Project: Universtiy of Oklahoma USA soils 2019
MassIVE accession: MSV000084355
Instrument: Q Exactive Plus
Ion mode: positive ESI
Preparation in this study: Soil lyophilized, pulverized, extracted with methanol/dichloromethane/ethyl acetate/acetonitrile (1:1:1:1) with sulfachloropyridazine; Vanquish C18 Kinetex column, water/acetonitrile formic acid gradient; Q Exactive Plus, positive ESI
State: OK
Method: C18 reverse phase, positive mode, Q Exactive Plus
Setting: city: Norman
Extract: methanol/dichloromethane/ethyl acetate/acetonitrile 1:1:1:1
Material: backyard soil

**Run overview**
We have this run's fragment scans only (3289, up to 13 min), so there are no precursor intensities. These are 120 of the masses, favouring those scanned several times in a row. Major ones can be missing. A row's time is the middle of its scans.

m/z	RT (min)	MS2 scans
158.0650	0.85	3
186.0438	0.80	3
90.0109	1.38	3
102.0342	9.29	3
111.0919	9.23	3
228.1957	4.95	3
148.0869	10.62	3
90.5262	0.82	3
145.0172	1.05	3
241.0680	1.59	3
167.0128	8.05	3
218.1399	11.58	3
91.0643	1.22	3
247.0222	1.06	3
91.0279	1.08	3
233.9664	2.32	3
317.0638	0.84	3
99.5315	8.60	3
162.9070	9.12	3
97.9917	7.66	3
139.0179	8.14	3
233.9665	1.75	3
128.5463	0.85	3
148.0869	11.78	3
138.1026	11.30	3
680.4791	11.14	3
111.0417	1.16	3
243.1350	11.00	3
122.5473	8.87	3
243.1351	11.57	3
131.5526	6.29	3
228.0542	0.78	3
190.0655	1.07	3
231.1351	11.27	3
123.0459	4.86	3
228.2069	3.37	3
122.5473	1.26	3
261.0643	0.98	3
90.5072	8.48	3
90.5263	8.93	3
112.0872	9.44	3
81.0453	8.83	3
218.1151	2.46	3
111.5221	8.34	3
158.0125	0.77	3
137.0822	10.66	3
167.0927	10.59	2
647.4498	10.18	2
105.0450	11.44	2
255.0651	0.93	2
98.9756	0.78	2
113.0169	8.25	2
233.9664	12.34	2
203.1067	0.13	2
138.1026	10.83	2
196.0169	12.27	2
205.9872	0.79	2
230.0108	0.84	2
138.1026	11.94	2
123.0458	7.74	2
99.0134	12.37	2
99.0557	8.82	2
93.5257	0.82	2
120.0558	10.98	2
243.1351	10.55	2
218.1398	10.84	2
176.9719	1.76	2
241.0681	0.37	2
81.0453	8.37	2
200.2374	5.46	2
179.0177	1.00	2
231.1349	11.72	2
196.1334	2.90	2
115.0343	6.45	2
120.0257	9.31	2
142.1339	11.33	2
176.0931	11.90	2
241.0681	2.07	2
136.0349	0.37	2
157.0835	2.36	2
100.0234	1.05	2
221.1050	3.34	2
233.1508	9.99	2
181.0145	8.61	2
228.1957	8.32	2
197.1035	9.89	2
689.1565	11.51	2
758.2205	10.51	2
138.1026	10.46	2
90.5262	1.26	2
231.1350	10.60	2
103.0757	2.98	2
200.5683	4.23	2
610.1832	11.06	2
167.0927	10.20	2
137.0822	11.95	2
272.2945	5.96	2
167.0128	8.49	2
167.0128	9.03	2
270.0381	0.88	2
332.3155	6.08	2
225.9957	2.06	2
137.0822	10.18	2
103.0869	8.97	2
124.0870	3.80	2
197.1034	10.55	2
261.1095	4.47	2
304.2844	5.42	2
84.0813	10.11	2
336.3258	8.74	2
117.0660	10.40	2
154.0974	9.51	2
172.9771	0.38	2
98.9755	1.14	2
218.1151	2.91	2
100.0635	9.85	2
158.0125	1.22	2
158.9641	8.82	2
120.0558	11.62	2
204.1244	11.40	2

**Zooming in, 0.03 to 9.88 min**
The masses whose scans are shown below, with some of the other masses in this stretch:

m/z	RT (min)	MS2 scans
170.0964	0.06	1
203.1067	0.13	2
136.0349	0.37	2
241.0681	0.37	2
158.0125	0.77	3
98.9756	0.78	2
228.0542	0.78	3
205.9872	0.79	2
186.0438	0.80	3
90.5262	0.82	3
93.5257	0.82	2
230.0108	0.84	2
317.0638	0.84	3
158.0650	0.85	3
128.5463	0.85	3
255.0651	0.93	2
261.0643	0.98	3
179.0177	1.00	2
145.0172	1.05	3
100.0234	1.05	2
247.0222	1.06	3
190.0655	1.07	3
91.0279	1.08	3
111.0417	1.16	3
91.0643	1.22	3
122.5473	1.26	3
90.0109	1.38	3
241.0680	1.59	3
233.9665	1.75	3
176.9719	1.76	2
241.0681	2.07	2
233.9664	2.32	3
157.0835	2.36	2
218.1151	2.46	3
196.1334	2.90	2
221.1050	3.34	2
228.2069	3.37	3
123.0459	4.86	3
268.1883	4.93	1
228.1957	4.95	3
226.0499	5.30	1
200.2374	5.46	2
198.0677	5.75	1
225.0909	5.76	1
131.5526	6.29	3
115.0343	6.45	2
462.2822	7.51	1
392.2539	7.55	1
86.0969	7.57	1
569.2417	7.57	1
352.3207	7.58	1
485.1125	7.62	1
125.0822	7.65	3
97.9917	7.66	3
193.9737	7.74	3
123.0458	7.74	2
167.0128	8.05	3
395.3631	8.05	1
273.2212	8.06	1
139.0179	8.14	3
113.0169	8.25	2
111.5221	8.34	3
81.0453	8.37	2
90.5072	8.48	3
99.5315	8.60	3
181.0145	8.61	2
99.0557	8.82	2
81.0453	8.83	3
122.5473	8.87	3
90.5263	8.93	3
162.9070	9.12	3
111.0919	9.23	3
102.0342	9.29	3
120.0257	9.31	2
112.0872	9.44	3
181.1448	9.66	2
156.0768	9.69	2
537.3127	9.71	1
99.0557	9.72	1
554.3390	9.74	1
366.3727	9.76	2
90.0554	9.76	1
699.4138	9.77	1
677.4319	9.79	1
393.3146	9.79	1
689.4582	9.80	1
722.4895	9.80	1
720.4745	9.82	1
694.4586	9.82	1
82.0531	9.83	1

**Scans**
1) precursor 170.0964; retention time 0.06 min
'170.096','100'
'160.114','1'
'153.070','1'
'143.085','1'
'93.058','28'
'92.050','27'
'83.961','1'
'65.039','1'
[M+H]+ of Diphenylamine (C12H11N); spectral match. c1(Nc2ccccc2)ccccc1. Class: Benzene and substituted derivatives.
Fragment ions:
65.039 C5H5+
92.050 C6H6N+ (loss of C6H6)
93.058 C6H7N+•
153.070 C12H9+ (loss of NH3)
170.096 C12H12N+ precursor

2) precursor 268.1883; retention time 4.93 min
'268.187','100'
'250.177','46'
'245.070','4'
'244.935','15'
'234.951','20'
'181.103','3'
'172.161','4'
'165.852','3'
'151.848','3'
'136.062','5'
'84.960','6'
Neutral losses: H2O to 250.177. By mass alone: 136.062 C5H6N5+. No confident formula. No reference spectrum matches.

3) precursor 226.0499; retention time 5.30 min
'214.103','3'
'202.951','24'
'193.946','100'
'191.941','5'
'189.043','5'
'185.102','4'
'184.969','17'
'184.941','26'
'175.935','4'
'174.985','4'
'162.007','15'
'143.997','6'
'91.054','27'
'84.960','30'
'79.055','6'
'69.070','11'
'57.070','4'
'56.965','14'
Reads as inorganic or metal-containing ion. Confidence 0.80.

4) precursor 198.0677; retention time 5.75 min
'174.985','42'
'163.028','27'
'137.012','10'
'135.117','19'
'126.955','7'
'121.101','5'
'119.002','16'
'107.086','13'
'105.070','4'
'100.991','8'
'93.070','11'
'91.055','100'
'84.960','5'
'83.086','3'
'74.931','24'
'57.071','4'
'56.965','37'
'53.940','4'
Tentative composition C10H13ClNO+.

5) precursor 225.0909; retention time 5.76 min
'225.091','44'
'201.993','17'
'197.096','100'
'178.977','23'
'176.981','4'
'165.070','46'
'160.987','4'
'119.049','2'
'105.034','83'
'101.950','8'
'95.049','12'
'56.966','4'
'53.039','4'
Composition C15H13O2+; not identified further. Confidence 1.00.
Fragment ions:
53.039 C4H5+
95.049 C6H7O+
105.034 C7H5O+
165.070 C13H9+ (loss of C2H4O2)
197.096 C14H13O+ (loss of CO)
225.091 C15H13O2+ precursor

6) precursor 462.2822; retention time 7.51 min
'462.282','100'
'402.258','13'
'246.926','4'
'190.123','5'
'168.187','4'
Tentative composition C24H41NNaO6+. This scan alone may not settle the call.

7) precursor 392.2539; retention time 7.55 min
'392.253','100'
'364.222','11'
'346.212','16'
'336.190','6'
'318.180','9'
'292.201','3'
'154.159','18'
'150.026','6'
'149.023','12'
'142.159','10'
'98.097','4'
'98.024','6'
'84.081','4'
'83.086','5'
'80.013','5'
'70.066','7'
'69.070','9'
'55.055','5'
Neutral losses: C2H4 to 364.222, C2H6O to 346.212. By mass alone: 154.159 C10H20N+, 142.159 C9H20N+, 98.097 C6H12N+, 98.024 C4H4NO2+, 84.081 C5H10N+, 83.086 C6H11+, 80.013 C4H2NO+, 70.066 C4H8N+, 69.070 C5H9+, 55.055 C4H7+. Possible markers: 84.081 (lysine or pipecolate immonium), 70.066 (proline immonium). Tentative formulas, best first: C21H34N3O4+ 0.29. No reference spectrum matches.

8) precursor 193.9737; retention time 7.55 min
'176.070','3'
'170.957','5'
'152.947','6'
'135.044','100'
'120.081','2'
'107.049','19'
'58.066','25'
No confident formula. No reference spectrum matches.

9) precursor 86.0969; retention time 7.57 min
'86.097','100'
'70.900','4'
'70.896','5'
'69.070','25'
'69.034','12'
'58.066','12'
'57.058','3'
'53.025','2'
Ion C5H12N+, likely [M+H]+ of C5H11N; structure open. Confidence 0.88.
Fragment ions:
58.066 C3H8N+ (loss of C2H4)
69.070 C5H9+ (loss of NH3)
86.097 C5H12N+ precursor
Possible structures for C5H11N [M+H]+ (probability):
Piperidine, C1CCNCC1: 40%
3-methylbutan-1-imine, CC(C)CC=N: 10%
2-methylbutan-1-imine, CCC(C)C=N: 4%
none of these: 46%

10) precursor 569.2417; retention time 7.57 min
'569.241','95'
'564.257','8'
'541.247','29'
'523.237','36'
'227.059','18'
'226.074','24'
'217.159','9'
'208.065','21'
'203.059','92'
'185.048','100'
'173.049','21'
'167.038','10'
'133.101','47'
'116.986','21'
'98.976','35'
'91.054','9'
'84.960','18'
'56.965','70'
Neutral losses: CO to 541.247, CH2O2 to 523.237. By mass alone: 133.101 C10H13+, 91.054 C7H7+. No confident formula. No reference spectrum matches.

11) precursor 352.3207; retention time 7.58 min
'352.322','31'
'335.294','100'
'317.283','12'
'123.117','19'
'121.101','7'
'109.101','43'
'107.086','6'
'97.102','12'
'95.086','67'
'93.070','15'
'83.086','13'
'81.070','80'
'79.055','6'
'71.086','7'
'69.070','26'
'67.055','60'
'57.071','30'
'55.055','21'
A weak lead: FA 22:3, C22H38O2, [M+NH4]+. Confidence 0.51.
Fragment ions:
55.055 C4H7+
57.071 C4H9+
67.055 C5H7+
69.070 C5H9+
71.086 C5H11+
79.055 C6H7+
81.070 C6H9+
83.086 C6H11+
93.070 C7H9+
95.086 C7H11+
97.102 C7H13+
107.086 C8H11+
109.101 C8H13+
121.101 C9H13+
123.117 C9H15+
317.283 C22H37O+ (loss of H2O + NH3)
335.294 C22H39O2+ (loss of NH3)
352.322 C22H42NO2+ precursor

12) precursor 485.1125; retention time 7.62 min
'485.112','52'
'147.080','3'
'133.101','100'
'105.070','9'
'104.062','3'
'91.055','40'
By mass alone: 133.101 C10H13+, 105.070 C8H9+, 91.055 C7H7+. Possible markers: 91.055 (benzyl or tropylium). Tentative formulas, best first: C17H25O16+ 0.39. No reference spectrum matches.

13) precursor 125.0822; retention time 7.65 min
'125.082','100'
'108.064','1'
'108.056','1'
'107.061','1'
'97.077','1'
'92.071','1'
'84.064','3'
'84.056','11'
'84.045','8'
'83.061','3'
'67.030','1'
By mass alone: 97.077 C5H9N2+, 84.056 C3H6N3+, 84.045 C4H6NO+, 83.061 C4H7N2+, 67.030 C3H3N2+. Possible markers: 84.045 (glutamate or glutamine fragment). No confident formula. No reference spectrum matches.

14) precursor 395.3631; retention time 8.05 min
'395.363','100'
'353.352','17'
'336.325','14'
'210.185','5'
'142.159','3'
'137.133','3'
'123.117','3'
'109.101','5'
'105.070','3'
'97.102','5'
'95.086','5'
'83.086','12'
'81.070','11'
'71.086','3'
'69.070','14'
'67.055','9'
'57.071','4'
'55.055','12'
Composition C24H47N2O2+; not identified further. Confidence 0.97.
Fragment ions:
55.055 C4H7+
57.071 C4H9+
67.055 C5H7+
69.070 C5H9+
71.086 C5H11+
81.070 C6H9+
83.086 C6H11+
95.086 C7H11+
97.102 C7H13+
105.070 C8H9+
109.101 C8H13+
123.117 C9H15+
137.133 C10H17+
142.159 C9H20N+
210.185 C13H24NO+
336.325 C22H42NO+ (loss of C2H5NO)
353.352 C22H45N2O+ (loss of C2H2O)
395.363 C24H47N2O2+ precursor

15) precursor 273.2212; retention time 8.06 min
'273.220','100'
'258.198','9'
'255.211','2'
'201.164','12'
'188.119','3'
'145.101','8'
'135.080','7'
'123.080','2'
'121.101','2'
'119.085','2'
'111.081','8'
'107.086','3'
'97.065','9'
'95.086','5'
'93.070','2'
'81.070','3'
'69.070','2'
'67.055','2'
Composition C19H29O+; not identified further. Confidence 1.00.
Fragment ions:
67.055 C5H7+
69.070 C5H9+
81.070 C6H9+
93.070 C7H9+
95.086 C7H11+
97.065 C6H9O+
107.086 C8H11+
111.081 C7H11O+
119.085 C9H11+
121.101 C9H13+
123.080 C8H11O+
135.080 C9H11O+
145.101 C11H13+
188.119 C13H16O+•
201.164 C15H21+ (loss of C4H8O)
255.211 C19H27+ (loss of H2O)
258.198 C18H26O+•
273.220 C19H29O+ precursor

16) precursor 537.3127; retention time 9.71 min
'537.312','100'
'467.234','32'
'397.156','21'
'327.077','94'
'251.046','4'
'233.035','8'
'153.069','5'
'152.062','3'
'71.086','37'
Ion C33H46O4P+, likely [M+H]+ of C33H45O4P; structure open. Confidence 0.90. Class: Organic phosphoric acids and derivatives. This scan alone may not settle the call.
Fragment ions:
71.086 C5H11+
153.069 C12H9+
327.077 C18H16O4P+
397.156 C23H26O4P+
467.234 C28H36O4P+ (loss of C5H10)
537.312 C33H46O4P+ precursor
Possible structures for C33H45O4P [M+H]+ (probability):
tris[4-(2-methylbutan-2-yl)phenyl] phosphate, CCC(C)(C)c1ccc(OP(=O)(Oc2ccc(C(C)(C)CC)cc2)Oc2ccc(C(C)(C)CC)cc2)cc1: 35%
tris[2-(2-methylbutan-2-yl)phenyl] phosphate, CCC(C)(C)c1ccccc1OP(=O)(Oc1ccccc1C(C)(C)CC)Oc1ccccc1C(C)(C)CC: 13%
none of these: 52%

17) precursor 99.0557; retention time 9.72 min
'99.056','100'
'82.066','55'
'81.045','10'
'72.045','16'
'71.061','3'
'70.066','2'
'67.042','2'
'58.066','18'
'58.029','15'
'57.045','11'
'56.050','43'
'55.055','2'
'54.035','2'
Ion C4H7N2O+, likely [M+H]+ of C4H6N2O; structure open. Confidence 0.87.
Fragment ions:
56.050 C3H6N+ (loss of HNCO)
57.045 C2H5N2+ (loss of C2H2O)
58.029 C2H4NO+ (loss of C2H3N)
71.061 C3H7N2+ (loss of CO)
72.045 C3H6NO+ (loss of HCN)
81.045 C4H5N2+ (loss of H2O)
99.056 C4H7N2O+ precursor

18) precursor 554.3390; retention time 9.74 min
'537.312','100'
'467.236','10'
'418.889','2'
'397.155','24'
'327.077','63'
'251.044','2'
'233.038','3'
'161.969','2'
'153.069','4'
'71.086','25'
Elutes with scan 16, and together they fit one molecule, C33H45O4P, as [M+H]+ there and [M+NH4]+ here. That would make the ion C33H49NO4P+.
Fragment ions:
71.086 C5H11+
153.069 C12H9+
467.236 C28H36O4P+ (loss of C5H13N)
537.312 C33H46O4P+ (loss of NH3)
Possible structures for C33H45O4P [M+NH4]+ (probability):
tris[4-(2-methylbutan-2-yl)phenyl] phosphate, CCC(C)(C)c1ccc(OP(=O)(Oc2ccc(C(C)(C)CC)cc2)Oc2ccc(C(C)(C)CC)cc2)cc1: 46%
tris(4-pentylphenyl) phosphate, CCCCCc1ccc(OP(=O)(Oc2ccc(CCCCC)cc2)Oc2ccc(CCCCC)cc2)cc1: 5%
none of these: 49%

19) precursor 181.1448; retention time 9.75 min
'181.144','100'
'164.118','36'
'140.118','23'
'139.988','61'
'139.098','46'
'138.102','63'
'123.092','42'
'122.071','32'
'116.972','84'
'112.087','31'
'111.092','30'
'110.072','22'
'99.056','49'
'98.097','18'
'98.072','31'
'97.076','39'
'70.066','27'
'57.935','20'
Tentative composition C9H17N4+. Confidence 0.68.
Fragment ions:
70.066 C4H8N+
97.076 C5H9N2+ (loss of C4H8N2)
98.072 C4H8N3+ (loss of C5H9N)
98.097 C6H12N+ (loss of C3H5N3)
110.072 C5H8N3+ (loss of C4H9N)
111.092 C6H11N2+ (loss of C3H6N2)
112.087 C5H10N3+ (loss of C4H7N)
122.071 C6H8N3+ (loss of C3H9N)
123.092 C7H11N2+ (loss of C2H6N2)
138.102 C7H12N3+ (loss of C2H5N)
139.098 C6H11N4+ (loss of C3H6)
140.118 C7H14N3+ (loss of C2H3N)
164.118 C9H14N3+ (loss of NH3)
181.144 C9H17N4+ precursor

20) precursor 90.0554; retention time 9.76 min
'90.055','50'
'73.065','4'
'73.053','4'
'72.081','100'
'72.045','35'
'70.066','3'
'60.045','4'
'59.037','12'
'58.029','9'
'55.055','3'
Tentative composition C3H8NO2+.

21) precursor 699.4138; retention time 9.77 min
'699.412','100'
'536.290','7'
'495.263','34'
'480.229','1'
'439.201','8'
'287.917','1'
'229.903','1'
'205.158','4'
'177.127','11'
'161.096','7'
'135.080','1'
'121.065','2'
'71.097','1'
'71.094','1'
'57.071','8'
Ion C42H61NaO5P+, likely [M+Na]+ of C42H61O5P; structure open. This ion alone may not settle the call. Confidence 0.75.
Fragment ions:
57.071 C4H9+
121.065 C8H9O+
161.096 C11H13O+
177.127 C12H17O+
205.158 C14H21O+
439.201 C24H33NaO4P+
495.263 C28H41NaO4P+
699.412 C42H61NaO5P+ precursor

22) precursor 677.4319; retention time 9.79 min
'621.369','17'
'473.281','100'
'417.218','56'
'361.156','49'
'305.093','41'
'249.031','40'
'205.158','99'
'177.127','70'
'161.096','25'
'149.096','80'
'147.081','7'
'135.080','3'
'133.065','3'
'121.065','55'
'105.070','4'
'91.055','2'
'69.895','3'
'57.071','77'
Elutes with scan 21, and the two masses fit one molecule, C42H61O5P, as [M+Na]+ there and [M+H]+ here. So this ion is probably C42H62O5P+.
Fragment ions:
57.071 C4H9+
121.065 C8H9O+
147.081 C10H11O+
149.096 C10H13O+
161.096 C11H13O+
177.127 C12H17O+
205.158 C14H21O+
249.031 C12H10O4P+
305.093 C16H18O4P+
361.156 C20H26O4P+
473.281 C28H42O4P+
621.369 C38H54O5P+ (loss of C4H8)
Possible structures for C42H61O5P [M+H]+ (probability):
Cc1cc(CCCOP2(=O)Oc3c(cc(C(C)(C)C)cc3C(C)(C)C)-c3cc(C(C)(C)C)cc(C(C)(C)C)c3O2)cc(C(C)(C)C)c1O: 18%
none of these: 82%

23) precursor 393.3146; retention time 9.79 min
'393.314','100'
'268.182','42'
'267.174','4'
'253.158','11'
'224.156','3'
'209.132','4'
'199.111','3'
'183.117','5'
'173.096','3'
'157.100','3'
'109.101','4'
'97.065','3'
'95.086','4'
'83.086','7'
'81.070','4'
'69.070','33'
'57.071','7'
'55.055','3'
[M+H]+ of C28H40O; best candidate, uncertain: Ergosta-4,6,8(14),22-tetraen-3-one, CC(C)C(C)C=CC(C)C1CCC2=C3C=CC4=CC(=O)CCC4(C)C3CCC21C. Confidence 0.67.
Fragment ions:
55.055 C4H7+
57.071 C4H9+
69.070 C5H9+
81.070 C6H9+
83.086 C6H11+
95.086 C7H11+
97.065 C6H9O+
109.101 C8H13+
173.096 C12H13O+
183.117 C14H15+
199.111 C14H15O+
209.132 C16H17+
253.158 C18H21O+
268.182 C19H24O+•
393.314 C28H41O+ precursor
Possible structures for C28H40O [M+H]+ (probability):
Ergosta-4,6,8(14),22-tetraen-3-one, CC(C)C(C)C=CC(C)C1CCC2=C3C=CC4=CC(=O)CCC4(C)C3CCC21C: 67%
none of these: 33%

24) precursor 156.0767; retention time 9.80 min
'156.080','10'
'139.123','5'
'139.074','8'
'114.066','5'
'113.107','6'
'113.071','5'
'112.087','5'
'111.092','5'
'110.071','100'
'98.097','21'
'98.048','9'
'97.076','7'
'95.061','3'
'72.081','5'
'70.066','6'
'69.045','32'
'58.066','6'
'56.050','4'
[M+H]+ of C6H9N3O2, probably histidine, NC(Cc1c[nH]cn1)C(=O)O. Confidence 0.71.
Fragment ions:
56.050 C3H6N+
58.066 C3H8N+ (loss of C3H2N2O2)
69.045 C3H5N2+ (loss of C3H5NO2)
70.066 C4H8N+ (loss of C2H2N2O2)
72.081 C4H10N+ (loss of C2N2O2)
97.076 C5H9N2+ (loss of CHNO2)
110.071 C5H8N3+ histidine immonium
112.087 C5H10N3+ (loss of CO2)
113.071 C5H9N2O+ (loss of HNCO)
114.066 C4H8N3O+ (loss of C2H2O)
Possible structures for C6H9N3O2 [M+H]+ (probability):
histidine, NC(Cc1c[nH]cn1)C(=O)O: 71%
none of these: 29%

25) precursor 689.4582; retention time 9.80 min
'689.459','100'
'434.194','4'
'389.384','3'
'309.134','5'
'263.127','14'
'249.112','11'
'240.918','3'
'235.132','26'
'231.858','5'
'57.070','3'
By mass alone: 57.070 C4H9+. Tentative formulas, best first: C38H66NaO9+ 0.13. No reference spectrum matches.

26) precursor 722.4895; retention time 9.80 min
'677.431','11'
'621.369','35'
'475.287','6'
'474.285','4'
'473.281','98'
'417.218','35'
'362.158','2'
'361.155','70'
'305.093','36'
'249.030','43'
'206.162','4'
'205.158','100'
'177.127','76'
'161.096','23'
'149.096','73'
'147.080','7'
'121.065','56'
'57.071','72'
By mass alone: 121.065 C8H9O+, 57.071 C4H9+. No confident formula. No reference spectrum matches.

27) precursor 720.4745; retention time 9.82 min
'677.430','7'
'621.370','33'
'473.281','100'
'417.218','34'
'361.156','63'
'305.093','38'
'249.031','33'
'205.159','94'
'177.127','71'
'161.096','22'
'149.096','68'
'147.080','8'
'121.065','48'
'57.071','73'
By mass alone: 121.065 C8H9O+, 57.071 C4H9+. No confident formula. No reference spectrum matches.

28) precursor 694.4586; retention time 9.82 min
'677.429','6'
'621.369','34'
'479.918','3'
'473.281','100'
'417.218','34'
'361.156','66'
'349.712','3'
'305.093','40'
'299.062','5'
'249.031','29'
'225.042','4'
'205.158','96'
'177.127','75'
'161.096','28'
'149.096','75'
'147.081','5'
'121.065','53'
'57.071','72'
Elutes with scan 21, and together they fit one molecule, C42H61O5P, as [M+Na]+ there and [M+NH4]+ here. That would make the ion C42H65NO5P+.
Fragment ions:
57.071 C4H9+
121.065 C8H9O+
147.081 C10H11O+
149.096 C10H13O+
161.096 C11H13O+
177.127 C12H17O+
205.158 C14H21O+
249.031 C12H10O4P+
305.093 C16H18O4P+
361.156 C20H26O4P+
417.218 C24H34O4P+
473.281 C28H42O4P+
621.369 C38H54O5P+ (loss of C4H11N)

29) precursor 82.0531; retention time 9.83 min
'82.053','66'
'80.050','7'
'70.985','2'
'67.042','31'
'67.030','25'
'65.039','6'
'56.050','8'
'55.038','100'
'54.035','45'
By mass alone: 67.030 C3H3N2+, 54.035 C3H4N+. No confident formula. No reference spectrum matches.

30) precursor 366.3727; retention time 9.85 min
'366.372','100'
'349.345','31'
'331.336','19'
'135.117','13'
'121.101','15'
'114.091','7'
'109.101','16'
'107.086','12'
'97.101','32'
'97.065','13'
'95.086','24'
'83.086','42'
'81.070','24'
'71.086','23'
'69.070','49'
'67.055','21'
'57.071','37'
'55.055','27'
Ion C24H48NO+, likely [M+H]+ of C24H47NO; structure open. Confidence 0.92. Class: Fatty Acyls.
Fragment ions:
55.055 C4H7+
57.071 C4H9+
67.055 C5H7+
69.070 C5H9+
71.086 C5H11+
81.070 C6H9+
83.086 C6H11+
95.086 C7H11+
97.065 C6H9O+
97.101 C7H13+
107.086 C8H11+
109.101 C8H13+
114.091 C6H12NO+
121.101 C9H13+
135.117 C10H15+
331.336 C24H43+ (loss of H2O + NH3)
366.372 C24H48NO+ precursor

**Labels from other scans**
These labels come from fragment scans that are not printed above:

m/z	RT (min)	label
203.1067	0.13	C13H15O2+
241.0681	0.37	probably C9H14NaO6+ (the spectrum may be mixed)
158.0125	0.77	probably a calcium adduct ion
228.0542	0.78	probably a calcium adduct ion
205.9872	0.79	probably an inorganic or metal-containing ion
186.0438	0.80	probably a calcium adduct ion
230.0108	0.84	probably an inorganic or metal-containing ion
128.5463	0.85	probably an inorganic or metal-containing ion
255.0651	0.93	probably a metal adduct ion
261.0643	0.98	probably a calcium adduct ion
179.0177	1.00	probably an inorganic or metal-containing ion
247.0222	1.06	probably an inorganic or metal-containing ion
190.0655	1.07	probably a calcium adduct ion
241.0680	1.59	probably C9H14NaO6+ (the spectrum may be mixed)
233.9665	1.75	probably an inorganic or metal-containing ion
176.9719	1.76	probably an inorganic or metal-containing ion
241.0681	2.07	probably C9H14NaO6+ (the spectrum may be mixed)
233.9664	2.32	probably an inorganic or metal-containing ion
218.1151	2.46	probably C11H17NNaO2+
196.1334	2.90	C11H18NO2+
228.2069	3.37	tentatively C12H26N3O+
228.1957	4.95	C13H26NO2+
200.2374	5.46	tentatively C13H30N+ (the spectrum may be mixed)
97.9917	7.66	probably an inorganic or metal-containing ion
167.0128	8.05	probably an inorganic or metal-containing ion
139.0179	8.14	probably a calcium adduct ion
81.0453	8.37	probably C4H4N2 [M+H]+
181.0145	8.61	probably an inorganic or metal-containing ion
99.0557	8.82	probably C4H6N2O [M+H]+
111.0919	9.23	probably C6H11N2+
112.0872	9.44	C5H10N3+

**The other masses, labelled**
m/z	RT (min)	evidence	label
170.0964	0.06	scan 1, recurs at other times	putatively Diphenylamine, C12H11N [M+H]+ (perhaps background, or a peak's tail)
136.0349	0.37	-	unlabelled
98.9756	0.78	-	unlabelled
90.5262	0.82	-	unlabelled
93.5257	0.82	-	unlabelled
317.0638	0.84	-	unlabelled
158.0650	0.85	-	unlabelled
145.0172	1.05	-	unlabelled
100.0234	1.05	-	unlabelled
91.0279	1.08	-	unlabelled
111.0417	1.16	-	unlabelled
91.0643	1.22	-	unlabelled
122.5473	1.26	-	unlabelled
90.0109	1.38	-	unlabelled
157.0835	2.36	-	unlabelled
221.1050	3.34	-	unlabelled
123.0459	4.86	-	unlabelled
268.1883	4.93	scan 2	unlabelled
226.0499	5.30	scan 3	probably an inorganic or metal-containing ion
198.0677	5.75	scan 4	tentatively C10H13ClNO+
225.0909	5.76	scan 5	C15H13O2+
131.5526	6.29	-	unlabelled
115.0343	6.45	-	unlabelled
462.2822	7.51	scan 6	tentatively C24H41NNaO6+
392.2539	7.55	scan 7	unlabelled
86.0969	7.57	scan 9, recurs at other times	probably C5H11N [M+H]+ (perhaps background, or a peak's tail)
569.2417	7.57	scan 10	unlabelled
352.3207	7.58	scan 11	tentatively FA 22:3, C22H38O2 [M+NH4]+
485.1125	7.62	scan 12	unlabelled
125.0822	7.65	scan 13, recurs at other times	unlabelled (perhaps background, or a peak's tail)
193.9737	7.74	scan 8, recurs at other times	unlabelled (perhaps background, or a peak's tail)
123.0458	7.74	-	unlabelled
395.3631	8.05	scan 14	C24H47N2O2+
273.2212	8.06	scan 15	C19H29O+
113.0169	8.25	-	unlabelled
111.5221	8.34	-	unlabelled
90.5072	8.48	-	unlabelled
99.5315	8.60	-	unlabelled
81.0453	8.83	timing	probably [M+H-H2O]+ of the molecule that gives 99.0557 (C4H6N2O)
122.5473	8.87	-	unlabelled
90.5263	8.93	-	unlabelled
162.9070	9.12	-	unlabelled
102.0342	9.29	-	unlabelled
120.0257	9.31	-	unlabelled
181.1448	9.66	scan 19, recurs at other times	tentatively C9H17N4+ (perhaps background, or a peak's tail)
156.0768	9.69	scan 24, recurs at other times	likely histidine, C6H9N3O2 [M+H]+ (perhaps background, or a peak's tail)
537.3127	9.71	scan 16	probably C33H45O4P [M+H]+
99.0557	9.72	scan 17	probably C4H6N2O [M+H]+
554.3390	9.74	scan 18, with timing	probably [M+NH4]+ of the molecule that gives 537.3127 (C33H45O4P)
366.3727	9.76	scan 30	probably C24H47NO [M+H]+
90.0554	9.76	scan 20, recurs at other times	tentatively C3H8NO2+ (perhaps background, or a peak's tail)
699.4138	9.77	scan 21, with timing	probably [M+Na]+ of the molecule that gives 677.4319 (C42H61O5P)
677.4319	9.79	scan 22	probably C42H61O5P [M+H]+
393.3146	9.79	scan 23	tentatively Ergosta-4,6,8(14),22-tetraen-3-one, C28H40O [M+H]+
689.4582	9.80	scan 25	unlabelled
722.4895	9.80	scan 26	unlabelled
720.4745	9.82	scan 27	unlabelled
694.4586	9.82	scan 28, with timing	probably [M+NH4]+ of the molecule that gives 677.4319 (C42H61O5P)
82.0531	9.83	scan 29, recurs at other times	unlabelled (perhaps background, or a peak's tail)

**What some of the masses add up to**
- At 8.82 min, 2 masses probably come from one molecule, C4H6N2O: 99.0557 [M+H]+ and 81.0453 [M+H-H2O]+.
- At 9.71 min, 2 masses probably come from one molecule, C33H45O4P: 537.3127 [M+H]+ and 554.3390 [M+NH4]+.
- At 9.79 min, 3 masses probably come from one molecule, C42H61O5P: 677.4319 [M+H]+, 699.4138 [M+Na]+ and 694.4586 [M+NH4]+.